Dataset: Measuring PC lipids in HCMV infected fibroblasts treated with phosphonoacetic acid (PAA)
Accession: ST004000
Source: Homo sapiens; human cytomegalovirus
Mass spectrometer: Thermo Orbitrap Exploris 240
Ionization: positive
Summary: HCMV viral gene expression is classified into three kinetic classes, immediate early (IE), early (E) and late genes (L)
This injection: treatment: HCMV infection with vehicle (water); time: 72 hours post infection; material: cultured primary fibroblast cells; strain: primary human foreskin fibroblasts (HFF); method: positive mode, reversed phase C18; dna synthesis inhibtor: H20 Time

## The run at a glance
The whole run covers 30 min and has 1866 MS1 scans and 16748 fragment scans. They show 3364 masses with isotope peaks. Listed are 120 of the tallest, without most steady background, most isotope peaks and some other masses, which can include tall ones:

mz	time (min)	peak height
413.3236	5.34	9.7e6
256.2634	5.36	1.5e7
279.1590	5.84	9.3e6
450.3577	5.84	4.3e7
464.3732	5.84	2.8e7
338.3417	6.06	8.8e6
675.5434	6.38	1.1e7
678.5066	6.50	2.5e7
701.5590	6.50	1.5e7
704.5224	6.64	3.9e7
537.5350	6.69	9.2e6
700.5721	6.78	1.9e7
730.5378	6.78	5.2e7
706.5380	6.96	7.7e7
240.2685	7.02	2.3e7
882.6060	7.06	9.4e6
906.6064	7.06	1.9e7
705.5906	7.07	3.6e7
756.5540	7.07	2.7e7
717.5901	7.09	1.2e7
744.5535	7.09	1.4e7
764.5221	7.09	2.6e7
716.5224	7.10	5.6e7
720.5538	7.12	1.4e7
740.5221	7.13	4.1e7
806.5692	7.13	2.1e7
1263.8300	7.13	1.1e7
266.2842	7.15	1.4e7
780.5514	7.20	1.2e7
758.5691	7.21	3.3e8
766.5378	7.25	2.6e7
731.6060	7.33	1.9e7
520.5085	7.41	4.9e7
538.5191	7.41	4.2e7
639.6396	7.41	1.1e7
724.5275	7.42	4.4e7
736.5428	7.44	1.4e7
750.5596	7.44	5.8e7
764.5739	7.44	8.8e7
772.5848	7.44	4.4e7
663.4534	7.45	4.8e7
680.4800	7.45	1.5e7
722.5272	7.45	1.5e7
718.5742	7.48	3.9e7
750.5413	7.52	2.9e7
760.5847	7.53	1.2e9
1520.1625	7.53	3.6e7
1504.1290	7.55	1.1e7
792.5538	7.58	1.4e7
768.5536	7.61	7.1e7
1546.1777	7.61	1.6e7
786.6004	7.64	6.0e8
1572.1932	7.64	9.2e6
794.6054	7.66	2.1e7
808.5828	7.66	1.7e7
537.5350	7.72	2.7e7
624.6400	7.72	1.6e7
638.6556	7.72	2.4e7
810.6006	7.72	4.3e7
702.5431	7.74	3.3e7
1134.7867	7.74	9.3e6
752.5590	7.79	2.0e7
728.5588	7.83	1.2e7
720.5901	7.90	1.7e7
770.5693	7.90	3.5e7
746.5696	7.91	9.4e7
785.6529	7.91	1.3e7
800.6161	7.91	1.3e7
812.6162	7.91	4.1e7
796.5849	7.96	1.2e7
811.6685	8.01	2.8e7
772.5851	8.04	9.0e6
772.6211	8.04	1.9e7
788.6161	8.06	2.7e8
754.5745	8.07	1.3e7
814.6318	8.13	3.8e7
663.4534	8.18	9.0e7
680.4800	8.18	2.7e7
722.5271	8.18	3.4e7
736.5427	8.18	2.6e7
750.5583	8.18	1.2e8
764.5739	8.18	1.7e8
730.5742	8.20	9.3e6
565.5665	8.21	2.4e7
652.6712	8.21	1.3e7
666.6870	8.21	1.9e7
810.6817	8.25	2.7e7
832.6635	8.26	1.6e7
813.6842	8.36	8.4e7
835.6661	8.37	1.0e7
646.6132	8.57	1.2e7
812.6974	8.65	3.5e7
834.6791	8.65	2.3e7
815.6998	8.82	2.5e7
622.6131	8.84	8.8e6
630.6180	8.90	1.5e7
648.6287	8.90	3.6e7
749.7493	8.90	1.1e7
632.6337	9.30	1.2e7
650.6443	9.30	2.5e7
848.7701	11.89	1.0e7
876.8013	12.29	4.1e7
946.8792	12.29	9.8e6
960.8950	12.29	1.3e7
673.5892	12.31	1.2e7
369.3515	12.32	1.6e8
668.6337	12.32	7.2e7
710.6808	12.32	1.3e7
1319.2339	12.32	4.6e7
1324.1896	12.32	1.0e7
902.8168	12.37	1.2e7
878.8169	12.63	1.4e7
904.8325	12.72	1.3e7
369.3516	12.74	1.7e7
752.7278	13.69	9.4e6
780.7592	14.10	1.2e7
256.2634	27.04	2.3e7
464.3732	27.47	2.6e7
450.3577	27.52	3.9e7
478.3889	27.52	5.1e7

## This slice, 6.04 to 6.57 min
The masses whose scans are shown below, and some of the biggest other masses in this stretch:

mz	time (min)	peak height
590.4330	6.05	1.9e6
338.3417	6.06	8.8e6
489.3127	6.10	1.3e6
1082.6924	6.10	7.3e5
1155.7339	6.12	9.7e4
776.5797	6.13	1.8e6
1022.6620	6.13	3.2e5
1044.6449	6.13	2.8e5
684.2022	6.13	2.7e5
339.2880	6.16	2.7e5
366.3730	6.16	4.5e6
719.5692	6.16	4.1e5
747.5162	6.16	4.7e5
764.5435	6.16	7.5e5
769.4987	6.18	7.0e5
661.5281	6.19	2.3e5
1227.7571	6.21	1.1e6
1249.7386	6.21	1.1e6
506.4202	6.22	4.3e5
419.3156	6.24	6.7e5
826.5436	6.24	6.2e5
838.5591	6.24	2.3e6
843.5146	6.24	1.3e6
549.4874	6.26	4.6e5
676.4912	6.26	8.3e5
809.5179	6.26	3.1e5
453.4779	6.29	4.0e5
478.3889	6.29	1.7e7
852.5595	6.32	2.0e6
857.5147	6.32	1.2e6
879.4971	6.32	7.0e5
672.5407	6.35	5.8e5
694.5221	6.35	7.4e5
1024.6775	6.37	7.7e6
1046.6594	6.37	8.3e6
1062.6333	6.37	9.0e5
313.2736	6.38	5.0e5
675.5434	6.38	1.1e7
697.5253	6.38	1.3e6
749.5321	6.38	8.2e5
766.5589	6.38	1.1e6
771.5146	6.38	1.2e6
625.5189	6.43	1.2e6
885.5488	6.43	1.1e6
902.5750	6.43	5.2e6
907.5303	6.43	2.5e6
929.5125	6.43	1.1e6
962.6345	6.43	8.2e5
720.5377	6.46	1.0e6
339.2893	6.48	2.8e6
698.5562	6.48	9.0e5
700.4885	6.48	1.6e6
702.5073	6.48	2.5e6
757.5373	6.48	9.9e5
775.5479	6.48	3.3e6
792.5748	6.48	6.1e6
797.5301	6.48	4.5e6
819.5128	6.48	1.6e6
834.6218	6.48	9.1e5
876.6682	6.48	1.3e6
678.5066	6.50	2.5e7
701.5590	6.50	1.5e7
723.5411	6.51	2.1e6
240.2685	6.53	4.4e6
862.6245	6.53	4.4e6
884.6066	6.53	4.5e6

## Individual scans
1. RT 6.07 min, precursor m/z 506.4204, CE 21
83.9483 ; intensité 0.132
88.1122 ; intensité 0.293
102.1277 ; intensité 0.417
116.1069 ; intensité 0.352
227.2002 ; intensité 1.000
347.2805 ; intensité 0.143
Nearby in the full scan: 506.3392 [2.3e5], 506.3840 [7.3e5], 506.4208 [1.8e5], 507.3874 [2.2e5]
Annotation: Ion formula probably C31H56NO4+. This scan alone may not settle the call. Estimated probability 0.72. The spectrum may be mixed.
Annotated peaks:
88.1122 = C5H14N+
102.1277 = C6H16N+
116.1069 = C6H14NO+
227.2002 = C14H27O2+

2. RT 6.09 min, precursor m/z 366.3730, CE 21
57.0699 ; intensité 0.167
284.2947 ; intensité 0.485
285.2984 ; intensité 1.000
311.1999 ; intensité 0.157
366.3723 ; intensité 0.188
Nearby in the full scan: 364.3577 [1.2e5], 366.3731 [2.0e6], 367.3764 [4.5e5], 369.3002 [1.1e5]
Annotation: Composition C24H48NO+; not identified further. This scan alone may not settle the call. Much of the strong signal is not assigned to this ion.

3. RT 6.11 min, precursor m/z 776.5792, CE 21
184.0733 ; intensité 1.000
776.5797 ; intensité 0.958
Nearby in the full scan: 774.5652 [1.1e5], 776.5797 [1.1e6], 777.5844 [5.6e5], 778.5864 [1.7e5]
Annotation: Likely the lipid PC 34:1;O (C42H82NO9P, [M+H]+). Estimated probability 0.74.
Annotated peaks:
184.0733 = C5H15NO4P+
776.5797 = precursor

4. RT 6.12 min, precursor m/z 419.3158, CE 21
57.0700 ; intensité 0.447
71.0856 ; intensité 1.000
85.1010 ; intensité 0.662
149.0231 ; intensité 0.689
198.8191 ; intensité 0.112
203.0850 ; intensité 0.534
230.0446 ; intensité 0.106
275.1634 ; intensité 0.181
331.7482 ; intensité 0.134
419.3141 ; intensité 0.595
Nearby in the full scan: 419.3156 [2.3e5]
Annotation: Composition C26H43O4+; not identified further. Estimated probability 1.00.
Annotated peaks:
57.0700 = C4H9+
71.0856 = C5H11+
85.1010 = C6H13+
149.0231 = C8H5O3+
275.1634 = C17H23O3+
419.3141 = precursor

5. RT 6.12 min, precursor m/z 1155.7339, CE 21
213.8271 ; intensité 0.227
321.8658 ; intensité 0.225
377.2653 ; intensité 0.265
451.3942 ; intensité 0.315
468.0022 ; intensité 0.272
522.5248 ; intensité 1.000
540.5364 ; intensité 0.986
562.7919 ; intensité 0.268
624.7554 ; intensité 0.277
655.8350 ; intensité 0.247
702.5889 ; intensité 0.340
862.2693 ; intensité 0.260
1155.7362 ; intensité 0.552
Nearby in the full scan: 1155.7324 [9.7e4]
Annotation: Ion formula probably C57H107N2O21+. This scan alone may not settle the call. Much of the strong signal is not assigned to this ion.

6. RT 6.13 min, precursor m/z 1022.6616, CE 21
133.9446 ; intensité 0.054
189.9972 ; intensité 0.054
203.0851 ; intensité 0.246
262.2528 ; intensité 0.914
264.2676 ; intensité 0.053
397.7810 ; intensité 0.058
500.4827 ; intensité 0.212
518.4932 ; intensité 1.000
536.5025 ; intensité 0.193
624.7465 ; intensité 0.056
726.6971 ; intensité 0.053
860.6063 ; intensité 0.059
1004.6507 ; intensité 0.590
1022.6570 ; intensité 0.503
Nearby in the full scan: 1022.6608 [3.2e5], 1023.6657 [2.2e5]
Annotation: Tentatively CCCCCCCCCC=CCCC=CC(O)C(COC1OC(CO)C(OC2OC(CO)C(OC3OC(CO)C(O)C(O)C3O)C(O)C2O)C(O)C1O)NC(=O)CCCCCCCCCCCCCCC or a related isomer (C52H95NO18, [M+H]+). Estimated probability 0.52. Class: Sphingolipids.
Annotated peaks:
189.9972 = C5H4NO7+
203.0851 = C16H11+
262.2528 = C18H32N+
264.2676 = C18H34N+
500.4827 = C34H62NO+
518.4932 = C34H64NO2+
726.6971 = C45H92NO5+
1004.6507 = C52H94NO17+ (loss of H2O)
1022.6570 = precursor
Chance of each structure for C52H95NO18 [M+H]+:
CCCCCCCCCC=CCCC=CC(O)C(COC1OC(CO)C(OC2OC(CO)C(OC3OC(CO)C(O)C(O)C3O)C(O)C2O)C(O)C1O)NC(=O)CCCCCCCCCCCCCCC (0.31)
CCCCCCCCCCCCCCCCCCCCCCCC=CCCC=CC(O)C(COC1OC(CO)C(OC2OC(CO)C(OC3OC(CO)C(O)C(O)C3O)C(O)C2O)C(O)C1O)NC(C)=O (0.05)
CCCCCCCCCCCCCCCCCCCCCCC=CCCC=CC(O)C(COC1OC(CO)C(OC2OC(CO)C(OC3OC(CO)C(O)C(O)C3O)C(O)C2O)C(O)C1O)NC(=O)CC (0.04)
not listed (0.60)

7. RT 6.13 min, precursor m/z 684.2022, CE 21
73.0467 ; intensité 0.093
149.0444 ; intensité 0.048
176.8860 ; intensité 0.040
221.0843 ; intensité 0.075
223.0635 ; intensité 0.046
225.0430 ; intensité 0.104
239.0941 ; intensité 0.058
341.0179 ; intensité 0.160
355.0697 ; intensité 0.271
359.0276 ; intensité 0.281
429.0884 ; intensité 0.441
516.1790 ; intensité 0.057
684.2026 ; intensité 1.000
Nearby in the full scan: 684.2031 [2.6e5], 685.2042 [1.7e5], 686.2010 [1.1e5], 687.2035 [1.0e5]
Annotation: Reads as siloxane background ion. Estimated probability 0.95.

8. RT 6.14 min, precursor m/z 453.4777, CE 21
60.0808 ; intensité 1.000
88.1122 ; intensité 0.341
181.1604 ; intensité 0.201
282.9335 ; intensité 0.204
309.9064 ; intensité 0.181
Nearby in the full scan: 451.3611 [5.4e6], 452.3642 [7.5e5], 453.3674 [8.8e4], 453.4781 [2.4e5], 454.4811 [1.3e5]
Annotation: Ion formula probably C29H61N2O+. Estimated probability 0.62. Class: Fatty Acyls.
Annotated peaks:
60.0808 = C3H10N+
88.1122 = C5H14N+

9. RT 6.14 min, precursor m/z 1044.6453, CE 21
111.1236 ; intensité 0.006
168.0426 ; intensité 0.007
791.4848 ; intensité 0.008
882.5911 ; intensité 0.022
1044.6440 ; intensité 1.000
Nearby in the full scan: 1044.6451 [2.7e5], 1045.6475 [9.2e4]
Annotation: Comes out with scan 6, and together they fit one molecule, C52H95NO18, as [M+H]+ there and [M+Na]+ here. Tentatively CCCCCCCCCC=CCCC=CC(O)C(COC1OC(CO)C(OC2OC(CO)C(OC3OC(CO)C(O)C(O)C3O)C(O)C2O)C(O)C1O)NC(=O)CCCCCCCCCCCCCCC or a related isomer (C52H95NO18, [M+Na]+). Estimated probability 0.52. Class: Sphingolipids. This ion alone may not settle the call.
Annotated peaks:
168.0426 = C9H7NNaO+
882.5911 = C46H85NNaO13+
1044.6440 = precursor

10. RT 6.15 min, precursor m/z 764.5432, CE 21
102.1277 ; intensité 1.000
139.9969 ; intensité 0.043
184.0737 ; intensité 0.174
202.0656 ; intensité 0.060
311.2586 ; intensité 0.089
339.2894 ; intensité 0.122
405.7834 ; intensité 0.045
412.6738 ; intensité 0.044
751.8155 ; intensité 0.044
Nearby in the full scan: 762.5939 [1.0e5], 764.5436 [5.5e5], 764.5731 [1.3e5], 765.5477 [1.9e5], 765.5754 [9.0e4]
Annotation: Likely the lipid PS 34:0 (C40H78NO10P, [M+H]+). Estimated probability 0.81.
Annotated peaks:
102.1277 = C6H16N+
184.0737 = C5H15NO4P+
202.0656 = C15H8N+
311.2586 = C19H35O3+
339.2894 = C21H39O3+

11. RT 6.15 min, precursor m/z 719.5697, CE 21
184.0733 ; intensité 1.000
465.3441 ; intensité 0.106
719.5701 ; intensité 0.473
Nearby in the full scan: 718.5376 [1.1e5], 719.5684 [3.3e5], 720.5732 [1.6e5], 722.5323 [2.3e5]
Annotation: C39H80N2O7P+; most likely C39H79N2O7P as [M+H]+. No structure assigned. Estimated probability 0.90.
Annotated peaks:
184.0733 = C5H15NO4P+
465.3441 = C23H50N2O5P+
719.5701 = precursor

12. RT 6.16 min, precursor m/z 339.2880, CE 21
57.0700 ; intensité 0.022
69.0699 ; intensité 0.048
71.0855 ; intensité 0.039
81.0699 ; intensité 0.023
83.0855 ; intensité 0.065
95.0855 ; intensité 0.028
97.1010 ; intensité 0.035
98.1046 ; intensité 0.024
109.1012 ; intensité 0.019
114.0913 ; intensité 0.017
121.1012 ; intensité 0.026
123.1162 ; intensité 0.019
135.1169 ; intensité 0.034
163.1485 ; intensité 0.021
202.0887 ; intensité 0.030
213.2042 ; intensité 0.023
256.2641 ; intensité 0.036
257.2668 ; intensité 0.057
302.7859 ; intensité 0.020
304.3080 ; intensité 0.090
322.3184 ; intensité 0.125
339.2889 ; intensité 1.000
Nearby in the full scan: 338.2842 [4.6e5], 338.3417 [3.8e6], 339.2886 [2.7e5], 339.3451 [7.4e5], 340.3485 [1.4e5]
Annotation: Composition C21H39O3+; not identified further. The spectrum may be mixed.

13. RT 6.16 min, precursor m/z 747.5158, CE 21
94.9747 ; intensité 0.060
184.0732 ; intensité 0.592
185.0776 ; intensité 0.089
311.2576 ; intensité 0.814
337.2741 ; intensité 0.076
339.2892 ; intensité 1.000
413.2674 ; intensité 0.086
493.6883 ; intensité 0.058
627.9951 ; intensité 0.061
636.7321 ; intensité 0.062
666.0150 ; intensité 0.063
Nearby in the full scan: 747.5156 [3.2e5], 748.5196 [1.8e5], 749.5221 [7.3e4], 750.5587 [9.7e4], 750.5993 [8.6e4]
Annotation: Tentative formulas, best first: C42H71N2O9+, score 0.33. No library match.

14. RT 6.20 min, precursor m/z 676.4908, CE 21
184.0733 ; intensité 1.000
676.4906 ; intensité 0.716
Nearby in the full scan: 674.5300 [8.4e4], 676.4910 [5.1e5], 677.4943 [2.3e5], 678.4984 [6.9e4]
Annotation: C36H71NO8P+; most likely C36H70NO8P as [M+H]+. No structure assigned. Estimated probability 0.86. Class: Glycerophospholipids.
Annotated peaks:
184.0733 = C5H15NO4P+
676.4906 = precursor

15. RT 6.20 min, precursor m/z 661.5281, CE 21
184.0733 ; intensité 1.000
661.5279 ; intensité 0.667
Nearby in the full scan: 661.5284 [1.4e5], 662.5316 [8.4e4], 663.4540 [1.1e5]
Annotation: sphingomyelin; SM 31:1;O2; C36H73N2O6P; [M+H]+.
Annotated peaks:
184.0733 = C5H15NO4P+
661.5279 = precursor

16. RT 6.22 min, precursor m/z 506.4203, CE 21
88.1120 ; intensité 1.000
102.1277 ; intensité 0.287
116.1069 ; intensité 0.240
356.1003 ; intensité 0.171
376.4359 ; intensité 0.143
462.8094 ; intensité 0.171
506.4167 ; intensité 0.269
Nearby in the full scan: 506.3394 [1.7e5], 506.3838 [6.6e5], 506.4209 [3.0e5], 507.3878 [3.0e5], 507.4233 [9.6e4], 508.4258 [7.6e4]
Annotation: Tentative formulas, best first: C31H56NO4+, score 0.52. Under C31H56NO4+: fragments: 116.1069 C6H14NO+, 102.1277 C6H16N+, 88.1120 C5H14N+. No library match. The spectrum may be mixed.

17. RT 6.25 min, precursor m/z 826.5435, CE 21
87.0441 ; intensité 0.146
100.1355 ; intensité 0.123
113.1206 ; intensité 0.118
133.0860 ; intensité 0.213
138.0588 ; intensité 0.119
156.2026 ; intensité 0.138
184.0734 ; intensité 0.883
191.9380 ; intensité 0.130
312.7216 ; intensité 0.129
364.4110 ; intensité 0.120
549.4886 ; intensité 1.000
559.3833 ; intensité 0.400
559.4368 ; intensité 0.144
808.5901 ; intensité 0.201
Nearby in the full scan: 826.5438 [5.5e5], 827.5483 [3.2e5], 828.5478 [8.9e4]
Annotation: Composition C41H81NO13P+; not identified further. Estimated probability 0.97. Class: Glycerophospholipids.
Annotated peaks:
87.0441 = C4H7O2+
133.0860 = C6H13O3+
184.0734 = C5H15NO4P+
549.4886 = C35H65O4+
559.3833 = C30H55O9+

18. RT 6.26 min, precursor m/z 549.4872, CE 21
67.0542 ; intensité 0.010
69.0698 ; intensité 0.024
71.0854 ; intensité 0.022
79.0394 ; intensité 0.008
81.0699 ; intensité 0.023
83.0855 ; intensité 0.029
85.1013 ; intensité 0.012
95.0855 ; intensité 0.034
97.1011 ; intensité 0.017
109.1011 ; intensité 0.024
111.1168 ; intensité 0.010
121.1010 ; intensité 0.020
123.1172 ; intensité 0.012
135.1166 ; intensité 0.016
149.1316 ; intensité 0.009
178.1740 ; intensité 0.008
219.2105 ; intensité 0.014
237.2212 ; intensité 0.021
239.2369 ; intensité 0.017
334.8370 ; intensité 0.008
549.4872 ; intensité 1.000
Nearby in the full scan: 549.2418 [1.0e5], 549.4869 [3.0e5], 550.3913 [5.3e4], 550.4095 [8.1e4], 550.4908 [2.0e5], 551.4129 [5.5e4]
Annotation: Appears at about the same time as scan 17, which has this ion among its fragments, so it may be a piece formed before the scan. Going by this scan only: Composition C35H65O4+; not identified further. Estimated probability 1.00.
Annotated peaks:
67.0542 = C5H7+
69.0698 = C5H9+
71.0854 = C5H11+
79.0394 = C2H7O3+
81.0699 = C6H9+
83.0855 = C6H11+
85.1013 = C6H13+
95.0855 = C7H11+
97.1011 = C7H13+
109.1011 = C8H13+
111.1168 = C8H15+
121.1010 = C9H13+
123.1172 = C9H15+
135.1166 = C10H15+
149.1316 = C11H17+
219.2105 = C16H27+
237.2212 = C16H29O+
239.2369 = C16H31O+
549.4872 = precursor

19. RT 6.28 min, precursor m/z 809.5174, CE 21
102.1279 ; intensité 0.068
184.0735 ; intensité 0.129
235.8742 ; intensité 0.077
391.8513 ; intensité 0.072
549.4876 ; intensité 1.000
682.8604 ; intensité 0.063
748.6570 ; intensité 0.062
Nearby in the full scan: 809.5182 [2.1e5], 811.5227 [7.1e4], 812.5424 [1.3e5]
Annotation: Likely the lipid PI 32:1 (C41H77O13P, [M+H]+). Estimated probability 0.71.
Annotated peaks:
549.4876 = C35H65O4+

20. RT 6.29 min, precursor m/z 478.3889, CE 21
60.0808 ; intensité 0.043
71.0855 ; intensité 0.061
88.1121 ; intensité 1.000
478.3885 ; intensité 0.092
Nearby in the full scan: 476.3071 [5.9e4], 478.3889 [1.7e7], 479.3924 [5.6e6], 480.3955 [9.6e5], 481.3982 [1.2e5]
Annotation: Ion formula probably C29H52NO4+. Estimated probability 0.78.
Annotated peaks:
60.0808 = C3H10N+
71.0855 = C5H11+
88.1121 = C5H14N+
478.3885 = precursor

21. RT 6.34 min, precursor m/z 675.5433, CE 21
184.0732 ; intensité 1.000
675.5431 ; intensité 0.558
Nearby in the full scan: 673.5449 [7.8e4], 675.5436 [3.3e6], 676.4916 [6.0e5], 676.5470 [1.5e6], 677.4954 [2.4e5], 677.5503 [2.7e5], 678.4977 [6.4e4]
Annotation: [M+H]+ of SM 32:1;O2, C37H75N2O6P. Estimated probability 0.93.
Annotated peaks:
184.0732 = C5H15NO4P+
675.5431 = precursor

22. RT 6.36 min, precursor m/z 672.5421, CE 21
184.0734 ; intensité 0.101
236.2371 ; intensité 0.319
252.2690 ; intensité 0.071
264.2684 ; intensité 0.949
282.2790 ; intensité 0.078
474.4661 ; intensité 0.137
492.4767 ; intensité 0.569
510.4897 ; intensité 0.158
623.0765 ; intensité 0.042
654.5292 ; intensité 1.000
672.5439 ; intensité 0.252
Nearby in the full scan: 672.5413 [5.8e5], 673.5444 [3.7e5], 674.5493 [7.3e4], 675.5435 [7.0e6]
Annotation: Lipid: HexCer 32:1;O2 (C38H73NO8, [M+H]+).
Annotated peaks:
236.2371 = C16H30N+
252.2690 = C17H34N+
264.2684 = C18H34N+
282.2790 = C18H36NO+
474.4661 = C32H60NO+
492.4767 = C32H62NO2+
654.5292 = C38H72NO7+ (loss of H2O)
672.5439 = precursor

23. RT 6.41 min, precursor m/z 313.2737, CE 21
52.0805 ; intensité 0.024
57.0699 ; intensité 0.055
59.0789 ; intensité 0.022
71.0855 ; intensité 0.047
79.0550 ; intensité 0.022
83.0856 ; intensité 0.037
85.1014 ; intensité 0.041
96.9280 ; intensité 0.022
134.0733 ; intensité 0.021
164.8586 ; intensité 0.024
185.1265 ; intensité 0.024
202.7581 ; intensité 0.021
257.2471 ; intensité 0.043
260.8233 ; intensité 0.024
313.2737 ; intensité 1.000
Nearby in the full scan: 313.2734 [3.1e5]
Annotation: Composition C19H37O3+; not identified further. Estimated probability 0.94.
Annotated peaks:
57.0699 = C4H9+
71.0855 = C5H11+
79.0550 = C6H7+
83.0856 = C6H11+
85.1014 = C6H13+
257.2471 = C16H33O2+ (loss of C3H4O)
313.2737 = precursor

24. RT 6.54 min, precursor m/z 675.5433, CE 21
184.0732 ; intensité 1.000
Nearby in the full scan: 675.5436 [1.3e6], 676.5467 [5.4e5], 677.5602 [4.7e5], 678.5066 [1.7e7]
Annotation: [M+H]+ of SM 32:1;O2, C37H75N2O6P. Estimated probability 0.93.
Annotated peaks:
184.0732 = C5H15NO4P+

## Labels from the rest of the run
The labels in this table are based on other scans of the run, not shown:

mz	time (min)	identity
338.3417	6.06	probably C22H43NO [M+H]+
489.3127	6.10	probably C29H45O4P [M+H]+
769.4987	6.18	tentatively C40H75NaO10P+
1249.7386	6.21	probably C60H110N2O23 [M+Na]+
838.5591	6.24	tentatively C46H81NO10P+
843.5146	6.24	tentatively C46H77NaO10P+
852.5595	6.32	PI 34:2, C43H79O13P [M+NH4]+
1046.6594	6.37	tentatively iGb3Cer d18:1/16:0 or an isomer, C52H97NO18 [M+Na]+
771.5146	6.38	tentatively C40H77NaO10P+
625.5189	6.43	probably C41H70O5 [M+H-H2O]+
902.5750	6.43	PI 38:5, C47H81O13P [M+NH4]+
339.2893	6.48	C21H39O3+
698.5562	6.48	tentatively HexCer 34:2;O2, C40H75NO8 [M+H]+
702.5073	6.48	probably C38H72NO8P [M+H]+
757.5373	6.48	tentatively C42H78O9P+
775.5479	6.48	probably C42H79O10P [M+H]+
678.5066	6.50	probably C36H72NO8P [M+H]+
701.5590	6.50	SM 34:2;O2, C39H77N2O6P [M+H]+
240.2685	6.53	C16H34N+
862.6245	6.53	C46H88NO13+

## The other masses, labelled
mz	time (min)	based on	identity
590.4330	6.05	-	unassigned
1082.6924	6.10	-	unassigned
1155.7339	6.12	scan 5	tentatively C57H107N2O21+ (the spectrum may be mixed)
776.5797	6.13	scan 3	likely PC 34:1;O, C42H82NO9P [M+H]+
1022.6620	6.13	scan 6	tentatively CCCCCCCCCC=CCCC=CC(O)C(COC1OC(CO)C(OC2OC(CO)C(OC3OC(CO)C(O)C(O)C3O)C(O)C2O)C(O)C1O)NC(=O)CCCCCCCCCCCCCCC or an isomer, C52H95NO18 [M+H]+
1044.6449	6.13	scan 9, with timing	probably [M+Na]+ of the molecule that gives 1022.6620 (C52H95NO18)
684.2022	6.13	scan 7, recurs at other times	probably a siloxane background ion (perhaps background, or a peak's tail)
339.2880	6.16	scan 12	probably C21H39O3+ (the spectrum may be mixed)
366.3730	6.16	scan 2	probably C24H48NO+ (the spectrum may be mixed)
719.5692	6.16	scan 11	probably C39H79N2O7P [M+H]+
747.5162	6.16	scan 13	unassigned
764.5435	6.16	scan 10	likely PS 34:0, C40H78NO10P [M+H]+
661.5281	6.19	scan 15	SM 31:1;O2, C36H73N2O6P [M+H]+
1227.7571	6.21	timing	probably [M+H]+ of the molecule that gives 1249.7386 (C60H110N2O23)
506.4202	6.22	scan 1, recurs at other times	tentatively C31H56NO4+ (the spectrum may be mixed) (perhaps background, or a peak's tail)
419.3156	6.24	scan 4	C26H43O4+
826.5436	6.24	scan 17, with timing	probably [M+NH4]+ of the molecule that gives 809.5179 (likely PI 32:1)
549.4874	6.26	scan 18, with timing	C35H65O4+, probably an in-source fragment of the molecule that gives 809.5179 (likely PI 32:1)
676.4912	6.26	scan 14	probably C36H70NO8P [M+H]+
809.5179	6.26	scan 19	likely PI 32:1, C41H77O13P [M+H]+
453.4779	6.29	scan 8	tentatively C29H61N2O+
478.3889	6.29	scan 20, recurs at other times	tentatively C29H52NO4+ (perhaps background, or a peak's tail)
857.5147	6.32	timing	probably [M+Na]+ of the molecule that gives 852.5595 (PI 34:2)
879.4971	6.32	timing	probably [M+2Na-H]+ of the molecule that gives 852.5595 (PI 34:2)
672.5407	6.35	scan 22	HexCer 32:1;O2, C38H73NO8 [M+H]+
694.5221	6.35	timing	probably [M+Na]+ of the molecule that gives 672.5407 (HexCer 32:1;O2)
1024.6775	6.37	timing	probably [M+H]+ of the molecule that gives 1046.6594 (tentatively iGb3Cer d18:1/16:0 or an isomer)
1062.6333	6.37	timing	probably [M+K]+ of the molecule that gives 1046.6594 (tentatively iGb3Cer d18:1/16:0 or an isomer)
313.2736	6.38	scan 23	C19H37O3+
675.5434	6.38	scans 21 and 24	SM 32:1;O2, C37H75N2O6P [M+H]+
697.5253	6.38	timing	probably [M+Na]+ of the molecule that gives 675.5434 (SM 32:1;O2)
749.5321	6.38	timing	probably [M+H]+ of the molecule that gives 771.5146 (tentatively C40H77O10P)
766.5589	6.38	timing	probably [M+NH4]+ of the molecule that gives 771.5146 (tentatively C40H77O10P)
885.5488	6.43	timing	probably [M+H]+ of the molecule that gives 902.5750 (PI 38:5)
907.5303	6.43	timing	probably [M+Na]+ of the molecule that gives 902.5750 (PI 38:5)
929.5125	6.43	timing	probably [M+2Na-H]+ of the molecule that gives 902.5750 (PI 38:5)
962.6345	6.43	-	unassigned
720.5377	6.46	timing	probably [M+Na]+ of the molecule that gives 698.5562 (tentatively HexCer 34:2;O2)
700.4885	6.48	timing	probably [M+Na]+ of the molecule that gives 678.5066 (C36H72NO8P)
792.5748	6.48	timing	probably [M+NH4]+ of the molecule that gives 775.5479 (C42H79O10P)
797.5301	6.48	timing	probably [M+Na]+ of the molecule that gives 775.5479 (C42H79O10P)
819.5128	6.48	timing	probably [M+2Na-H]+ of the molecule that gives 775.5479 (C42H79O10P)
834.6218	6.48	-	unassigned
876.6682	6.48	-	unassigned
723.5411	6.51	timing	probably [M+Na]+ of the molecule that gives 701.5590 (SM 34:2;O2)
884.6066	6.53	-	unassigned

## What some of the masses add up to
- At 6.13 min, 2 masses probably come from one molecule, tentatively CCCCCCCCCC=CCCC=CC(O)C(COC1OC(CO)C(OC2OC(CO)C(OC3OC(CO)C(O)C(O)C3O)C(O)C2O)C(O)C1O)NC(=O)CCCCCCCCCCCCCCC or an isomer (C52H95NO18): 1022.6620 [M+H]+ and 1044.6449 [M+Na]+.
- At 6.21 min, 2 masses probably come from one molecule, C60H110N2O23: 1249.7386 [M+Na]+ and 1227.7571 [M+H]+.
- At 6.26 min, 3 masses probably come from one molecule, likely PI 32:1 (C41H77O13P): 809.5179 [M+H]+, 826.5436 [M+NH4]+ and 549.4874 fragment.
- At 6.32 min, 3 masses probably come from one molecule, PI 34:2 (C43H79O13P): 852.5595 [M+NH4]+, 857.5147 [M+Na]+ and 879.4971 [M+2Na-H]+.
- At 6.35 min, 2 masses probably come from one molecule, HexCer 32:1;O2 (C38H73NO8): 672.5407 [M+H]+ and 694.5221 [M+Na]+.
- At 6.37 min, 3 masses probably come from one molecule, tentatively iGb3Cer d18:1/16:0 or an isomer (C52H97NO18): 1046.6594 [M+Na]+, 1024.6775 [M+H]+ and 1062.6333 [M+K]+.
- At 6.38 min, 2 masses probably come from one molecule, SM 32:1;O2 (C37H75N2O6P): 675.5434 [M+H]+ and 697.5253 [M+Na]+.
- At 6.38 min, 3 masses probably come from one molecule, C40H77O10P: 771.5146 [M+Na]+, 749.5321 [M+H]+ and 766.5589 [M+NH4]+.
- At 6.43 min, 4 masses probably come from one molecule, PI 38:5 (C47H81O13P): 902.5750 [M+NH4]+, 885.5488 [M+H]+, 907.5303 [M+Na]+ and 929.5125 [M+2Na-H]+.
- At 6.48 min, 2 masses probably come from one molecule, tentatively HexCer 34:2;O2 (C40H75NO8): 698.5562 [M+H]+ and 720.5377 [M+Na]+.
- At 6.48 min, 4 masses probably come from one molecule, C42H79O10P: 775.5479 [M+H]+, 797.5301 [M+Na]+, 792.5748 [M+NH4]+ and 819.5128 [M+2Na-H]+.
- At 6.50 min, 2 masses probably come from one molecule, SM 34:2;O2 (C39H77N2O6P): 701.5590 [M+H]+ and 723.5411 [M+Na]+.
- At 6.50 min, 2 masses probably come from one molecule, C36H72NO8P: 678.5066 [M+H]+ and 700.4885 [M+Na]+.